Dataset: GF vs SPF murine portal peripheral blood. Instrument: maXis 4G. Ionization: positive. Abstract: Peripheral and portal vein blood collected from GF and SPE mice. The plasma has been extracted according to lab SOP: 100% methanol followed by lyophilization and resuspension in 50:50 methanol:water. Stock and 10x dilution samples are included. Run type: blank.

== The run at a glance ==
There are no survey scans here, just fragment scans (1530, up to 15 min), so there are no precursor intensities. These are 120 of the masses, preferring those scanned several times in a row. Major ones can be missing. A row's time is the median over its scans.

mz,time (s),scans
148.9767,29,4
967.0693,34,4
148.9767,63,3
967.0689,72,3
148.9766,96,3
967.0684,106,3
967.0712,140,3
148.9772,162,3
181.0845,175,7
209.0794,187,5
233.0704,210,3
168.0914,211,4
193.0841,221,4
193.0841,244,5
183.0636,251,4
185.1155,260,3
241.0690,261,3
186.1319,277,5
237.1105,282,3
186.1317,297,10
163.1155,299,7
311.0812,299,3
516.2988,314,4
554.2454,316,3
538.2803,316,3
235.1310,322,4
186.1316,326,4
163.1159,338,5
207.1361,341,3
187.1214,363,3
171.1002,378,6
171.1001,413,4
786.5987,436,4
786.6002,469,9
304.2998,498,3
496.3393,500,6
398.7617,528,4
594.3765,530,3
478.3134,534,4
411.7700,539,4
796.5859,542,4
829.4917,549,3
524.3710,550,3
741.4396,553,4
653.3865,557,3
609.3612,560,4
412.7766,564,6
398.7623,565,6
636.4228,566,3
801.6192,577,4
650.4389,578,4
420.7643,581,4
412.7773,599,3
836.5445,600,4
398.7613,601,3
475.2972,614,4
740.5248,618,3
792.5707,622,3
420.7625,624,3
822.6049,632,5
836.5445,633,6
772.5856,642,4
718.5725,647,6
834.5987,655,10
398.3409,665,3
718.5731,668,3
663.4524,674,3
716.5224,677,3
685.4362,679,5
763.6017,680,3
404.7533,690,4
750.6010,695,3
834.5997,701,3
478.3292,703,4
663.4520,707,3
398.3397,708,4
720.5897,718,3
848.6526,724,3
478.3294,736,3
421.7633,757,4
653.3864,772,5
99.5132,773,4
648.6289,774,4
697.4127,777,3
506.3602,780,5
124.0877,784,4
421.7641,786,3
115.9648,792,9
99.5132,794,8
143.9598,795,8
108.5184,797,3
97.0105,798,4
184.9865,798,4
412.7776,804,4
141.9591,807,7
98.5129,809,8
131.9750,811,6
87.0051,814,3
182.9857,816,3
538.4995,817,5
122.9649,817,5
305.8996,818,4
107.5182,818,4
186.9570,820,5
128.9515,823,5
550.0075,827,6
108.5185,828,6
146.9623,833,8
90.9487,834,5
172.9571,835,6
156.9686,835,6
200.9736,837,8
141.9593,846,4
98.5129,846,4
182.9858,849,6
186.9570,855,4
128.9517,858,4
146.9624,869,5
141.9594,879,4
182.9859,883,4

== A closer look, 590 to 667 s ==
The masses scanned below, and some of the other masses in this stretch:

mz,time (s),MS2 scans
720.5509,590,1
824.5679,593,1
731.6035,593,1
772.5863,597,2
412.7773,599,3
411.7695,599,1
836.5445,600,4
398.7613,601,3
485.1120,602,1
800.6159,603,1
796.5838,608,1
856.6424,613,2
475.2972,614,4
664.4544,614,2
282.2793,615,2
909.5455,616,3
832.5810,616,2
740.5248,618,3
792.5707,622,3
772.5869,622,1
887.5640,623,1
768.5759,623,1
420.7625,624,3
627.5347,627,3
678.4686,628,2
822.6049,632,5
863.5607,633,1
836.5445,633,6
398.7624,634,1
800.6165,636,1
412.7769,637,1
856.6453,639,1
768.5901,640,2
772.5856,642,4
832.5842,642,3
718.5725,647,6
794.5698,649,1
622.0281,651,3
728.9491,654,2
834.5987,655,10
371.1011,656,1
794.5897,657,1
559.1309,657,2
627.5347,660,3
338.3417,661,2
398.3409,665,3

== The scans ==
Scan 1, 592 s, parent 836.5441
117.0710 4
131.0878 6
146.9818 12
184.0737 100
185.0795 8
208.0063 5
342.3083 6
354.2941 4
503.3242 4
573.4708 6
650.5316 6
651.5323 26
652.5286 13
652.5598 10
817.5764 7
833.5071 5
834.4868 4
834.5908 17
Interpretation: Probably PS 40:6, C46H78NO10P, as [M+H]+. (p = 0.75).
Assigned peaks:
  650.5316: C39H73NO4P+
  184.0737: C5H15NO4P+
  117.0710: C9H9+

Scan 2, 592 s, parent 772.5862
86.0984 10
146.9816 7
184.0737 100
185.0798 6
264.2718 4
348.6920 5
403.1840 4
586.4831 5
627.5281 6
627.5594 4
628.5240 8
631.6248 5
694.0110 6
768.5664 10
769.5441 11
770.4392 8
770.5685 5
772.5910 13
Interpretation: Likely formula C43H82NO8P ([M+H]+, ion C43H83NO8P+). (p = 0.96). Likely class: Glycerophospholipids.
Assigned peaks:
  772.5910: C43H83NO8P+ precursor
  264.2718: C18H34N+
  184.0737: C5H15NO4P+

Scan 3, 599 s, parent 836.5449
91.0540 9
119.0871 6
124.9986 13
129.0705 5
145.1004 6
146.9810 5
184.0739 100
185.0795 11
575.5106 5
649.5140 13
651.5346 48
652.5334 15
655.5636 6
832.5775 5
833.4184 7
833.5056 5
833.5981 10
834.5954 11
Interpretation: Probably PS 40:6, C46H78NO10P, as [M+H]+. (p = 0.85).
Assigned peaks:
  184.0739: C5H15NO4P+
  129.0705: C10H9+
  119.0871: C9H11+
  91.0540: C7H7+

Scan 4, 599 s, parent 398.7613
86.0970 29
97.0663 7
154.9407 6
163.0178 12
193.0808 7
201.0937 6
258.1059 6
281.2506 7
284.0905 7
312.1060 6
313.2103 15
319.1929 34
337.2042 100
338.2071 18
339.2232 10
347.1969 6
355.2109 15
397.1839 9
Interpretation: Formula: undetermined. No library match.

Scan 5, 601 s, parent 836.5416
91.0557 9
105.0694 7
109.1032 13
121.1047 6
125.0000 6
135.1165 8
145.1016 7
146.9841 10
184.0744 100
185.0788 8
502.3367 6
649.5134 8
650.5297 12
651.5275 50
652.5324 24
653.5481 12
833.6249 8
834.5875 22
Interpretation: Probably PS 40:6, C46H78NO10P, as [M+H]+. (p = 0.84).
Assigned peaks:
  650.5297: C39H73NO4P+
  184.0744: C5H15NO4P+
  145.1016: C11H13+
  125.0000: C2H6O4P+
  91.0557: C7H7+

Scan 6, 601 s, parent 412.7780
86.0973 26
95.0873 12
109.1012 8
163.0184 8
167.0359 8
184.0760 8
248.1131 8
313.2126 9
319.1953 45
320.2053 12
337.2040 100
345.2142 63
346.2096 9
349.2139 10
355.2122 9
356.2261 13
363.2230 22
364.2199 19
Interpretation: Formula: undetermined. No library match.

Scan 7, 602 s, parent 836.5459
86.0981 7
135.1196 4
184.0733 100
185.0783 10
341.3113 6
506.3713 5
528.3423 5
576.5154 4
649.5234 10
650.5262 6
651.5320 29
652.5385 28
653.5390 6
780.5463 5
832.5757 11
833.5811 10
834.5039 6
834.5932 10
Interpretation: Ion formula probably C46H79NO10P+. (p = 0.82) Likely class: Glycerophospholipids.

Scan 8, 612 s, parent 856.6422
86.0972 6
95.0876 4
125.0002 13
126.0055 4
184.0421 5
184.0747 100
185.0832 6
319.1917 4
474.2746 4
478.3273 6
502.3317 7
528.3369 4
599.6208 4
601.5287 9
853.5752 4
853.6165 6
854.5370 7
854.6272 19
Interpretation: Likely formula C48H90NO9P ([M+H]+, ion C48H91NO9P+). (p = 0.75). Likely class: Glycerophospholipids.
Assigned peaks:
  502.3317: C26H49NO6P+
  319.1917: C19H27O4+
  184.0747: C5H15NO4P+
  125.0002: C2H6O4P+
  86.0972: C5H12N+

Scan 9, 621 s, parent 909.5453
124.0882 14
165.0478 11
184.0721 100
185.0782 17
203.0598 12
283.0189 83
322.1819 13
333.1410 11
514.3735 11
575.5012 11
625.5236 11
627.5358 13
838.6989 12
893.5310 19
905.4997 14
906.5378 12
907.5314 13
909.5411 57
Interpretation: Formula: undetermined. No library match.

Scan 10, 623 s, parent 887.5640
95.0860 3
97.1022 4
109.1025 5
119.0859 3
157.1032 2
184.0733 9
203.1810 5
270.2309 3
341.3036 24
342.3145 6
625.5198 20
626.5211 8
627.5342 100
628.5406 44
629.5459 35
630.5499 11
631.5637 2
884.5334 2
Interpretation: The ion is C47H84O13P+.

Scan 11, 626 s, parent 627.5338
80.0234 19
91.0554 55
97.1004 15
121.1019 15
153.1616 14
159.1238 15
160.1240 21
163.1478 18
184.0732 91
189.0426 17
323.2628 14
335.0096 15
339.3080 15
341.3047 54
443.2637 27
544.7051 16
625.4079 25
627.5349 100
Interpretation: Formula: undetermined. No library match.

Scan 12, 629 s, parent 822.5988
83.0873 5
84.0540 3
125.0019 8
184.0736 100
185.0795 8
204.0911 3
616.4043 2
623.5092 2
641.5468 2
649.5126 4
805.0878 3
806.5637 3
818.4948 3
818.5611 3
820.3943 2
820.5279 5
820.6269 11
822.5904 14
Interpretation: Ion formula probably C47H85NO8P+.
Assigned peaks:
  184.0736: C5H15NO4P+

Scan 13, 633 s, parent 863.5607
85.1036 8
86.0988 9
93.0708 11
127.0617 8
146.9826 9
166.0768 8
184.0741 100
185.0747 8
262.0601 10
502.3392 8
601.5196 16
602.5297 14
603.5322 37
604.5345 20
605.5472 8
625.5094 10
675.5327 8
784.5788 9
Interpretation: Formula: undetermined. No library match.

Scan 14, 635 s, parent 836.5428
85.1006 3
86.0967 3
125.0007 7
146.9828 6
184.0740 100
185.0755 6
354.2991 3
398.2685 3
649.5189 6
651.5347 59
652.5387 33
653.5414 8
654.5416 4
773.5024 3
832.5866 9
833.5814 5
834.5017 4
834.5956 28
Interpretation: Likely formula C46H78NO10P ([M+H]+, ion C46H79NO10P+).

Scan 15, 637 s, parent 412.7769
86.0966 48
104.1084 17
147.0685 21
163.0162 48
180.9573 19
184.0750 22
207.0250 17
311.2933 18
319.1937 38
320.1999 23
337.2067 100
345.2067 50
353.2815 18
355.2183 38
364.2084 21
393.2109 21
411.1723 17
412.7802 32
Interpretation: Formula: undetermined. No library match.

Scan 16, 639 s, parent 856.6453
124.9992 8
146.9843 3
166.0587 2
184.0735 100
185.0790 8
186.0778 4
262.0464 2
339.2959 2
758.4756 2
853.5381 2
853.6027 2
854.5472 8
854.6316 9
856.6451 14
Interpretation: Probably PC 40:3;O, C48H90NO9P, as [M+H]+. (p = 0.75).
Assigned peaks:
  856.6451: C48H91NO9P+ precursor
  184.0735: C5H15NO4P+

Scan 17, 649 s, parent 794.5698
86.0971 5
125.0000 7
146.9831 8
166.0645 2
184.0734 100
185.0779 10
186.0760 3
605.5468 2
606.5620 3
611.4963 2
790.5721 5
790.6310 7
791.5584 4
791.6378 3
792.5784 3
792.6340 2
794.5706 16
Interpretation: Likely formula C45H80NO8P ([M+H]+, ion C45H81NO8P+). (p = 0.94). Likely class: Glycerophospholipids.
Assigned peaks:
  794.5706: C45H81NO8P+ precursor
  184.0734: C5H15NO4P+
  125.0000: C2H6O4P+
  86.0971: C5H12N+

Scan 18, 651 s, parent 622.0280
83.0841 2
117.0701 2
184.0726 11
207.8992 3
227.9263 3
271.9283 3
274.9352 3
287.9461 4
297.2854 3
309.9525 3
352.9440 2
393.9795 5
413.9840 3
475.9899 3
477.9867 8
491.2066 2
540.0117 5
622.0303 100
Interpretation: Formula: undetermined. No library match.

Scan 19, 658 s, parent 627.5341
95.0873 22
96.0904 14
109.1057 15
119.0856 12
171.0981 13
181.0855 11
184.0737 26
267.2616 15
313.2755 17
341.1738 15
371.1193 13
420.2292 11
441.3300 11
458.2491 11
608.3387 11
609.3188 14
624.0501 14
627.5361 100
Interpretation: Formula: undetermined. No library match.

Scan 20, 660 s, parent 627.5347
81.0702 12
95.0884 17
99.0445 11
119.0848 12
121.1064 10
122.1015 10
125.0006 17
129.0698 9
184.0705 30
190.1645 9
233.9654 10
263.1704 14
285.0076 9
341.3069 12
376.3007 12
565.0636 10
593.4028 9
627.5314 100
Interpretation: Formula: undetermined. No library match.

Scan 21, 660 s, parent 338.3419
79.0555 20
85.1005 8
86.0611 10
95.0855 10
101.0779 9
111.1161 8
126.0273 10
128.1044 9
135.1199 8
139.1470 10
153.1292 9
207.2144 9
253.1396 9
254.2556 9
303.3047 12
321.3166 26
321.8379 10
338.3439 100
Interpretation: Probably FA 22:1 amide, C22H43NO, as [M+H]+.

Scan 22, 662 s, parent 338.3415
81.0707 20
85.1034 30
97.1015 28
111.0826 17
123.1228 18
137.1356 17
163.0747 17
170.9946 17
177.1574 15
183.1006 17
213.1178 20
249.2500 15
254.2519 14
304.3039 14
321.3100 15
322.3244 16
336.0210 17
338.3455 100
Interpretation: Ion formula probably C22H44NO+. Some main peaks are unassigned, so the spectrum may be mixed.

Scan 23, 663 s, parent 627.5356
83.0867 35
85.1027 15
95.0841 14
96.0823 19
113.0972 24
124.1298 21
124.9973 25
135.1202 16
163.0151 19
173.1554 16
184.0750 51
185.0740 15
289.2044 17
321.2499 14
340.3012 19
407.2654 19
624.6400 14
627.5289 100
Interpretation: Formula: undetermined. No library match.

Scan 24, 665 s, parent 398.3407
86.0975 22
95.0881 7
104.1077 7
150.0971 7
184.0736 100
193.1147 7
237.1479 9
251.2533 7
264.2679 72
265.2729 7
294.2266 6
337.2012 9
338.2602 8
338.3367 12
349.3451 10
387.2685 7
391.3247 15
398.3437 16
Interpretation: Formula: undetermined. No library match.

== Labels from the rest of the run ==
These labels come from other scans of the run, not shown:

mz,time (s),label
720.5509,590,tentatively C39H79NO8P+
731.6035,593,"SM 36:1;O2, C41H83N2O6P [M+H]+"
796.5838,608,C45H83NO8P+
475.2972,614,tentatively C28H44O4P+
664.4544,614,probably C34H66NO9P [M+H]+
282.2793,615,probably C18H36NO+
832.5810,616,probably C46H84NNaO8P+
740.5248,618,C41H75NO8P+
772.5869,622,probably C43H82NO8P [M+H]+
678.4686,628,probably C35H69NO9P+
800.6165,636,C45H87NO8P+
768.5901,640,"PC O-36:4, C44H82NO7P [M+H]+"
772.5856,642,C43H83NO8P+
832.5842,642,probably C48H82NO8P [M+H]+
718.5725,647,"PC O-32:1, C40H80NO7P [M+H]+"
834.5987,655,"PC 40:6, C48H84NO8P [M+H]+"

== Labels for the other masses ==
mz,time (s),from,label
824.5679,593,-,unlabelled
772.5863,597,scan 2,probably C43H82NO8P [M+H]+
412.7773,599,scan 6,unlabelled
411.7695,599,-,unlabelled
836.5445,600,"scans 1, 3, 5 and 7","likely PS 40:6, C46H78NO10P [M+H]+"
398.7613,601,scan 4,unlabelled
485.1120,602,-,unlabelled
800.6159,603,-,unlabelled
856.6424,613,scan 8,probably C48H90NO9P [M+H]+
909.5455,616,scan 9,unlabelled
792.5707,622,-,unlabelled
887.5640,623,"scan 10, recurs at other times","probably C47H84O13P+ (perhaps background, or a peak's tail)"
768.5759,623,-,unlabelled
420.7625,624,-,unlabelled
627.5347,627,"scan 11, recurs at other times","unlabelled (perhaps background, or a peak's tail)"
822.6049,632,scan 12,tentatively C47H85NO8P+
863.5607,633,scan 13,unlabelled
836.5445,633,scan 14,probably C46H78NO10P [M+H]+
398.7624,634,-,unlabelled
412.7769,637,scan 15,unlabelled
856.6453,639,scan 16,"likely PC 40:3;O, C48H90NO9P [M+H]+"
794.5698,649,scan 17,probably C45H80NO8P [M+H]+
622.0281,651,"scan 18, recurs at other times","unlabelled (perhaps background, or a peak's tail)"
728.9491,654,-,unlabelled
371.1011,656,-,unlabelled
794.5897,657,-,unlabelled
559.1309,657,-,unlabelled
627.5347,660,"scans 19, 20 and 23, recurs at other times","unlabelled (perhaps background, or a peak's tail)"
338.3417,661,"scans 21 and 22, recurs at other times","likely FA 22:1 amide, C22H43NO [M+H]+, usually a lab contaminant (perhaps background, or a peak's tail)"
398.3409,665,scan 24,unlabelled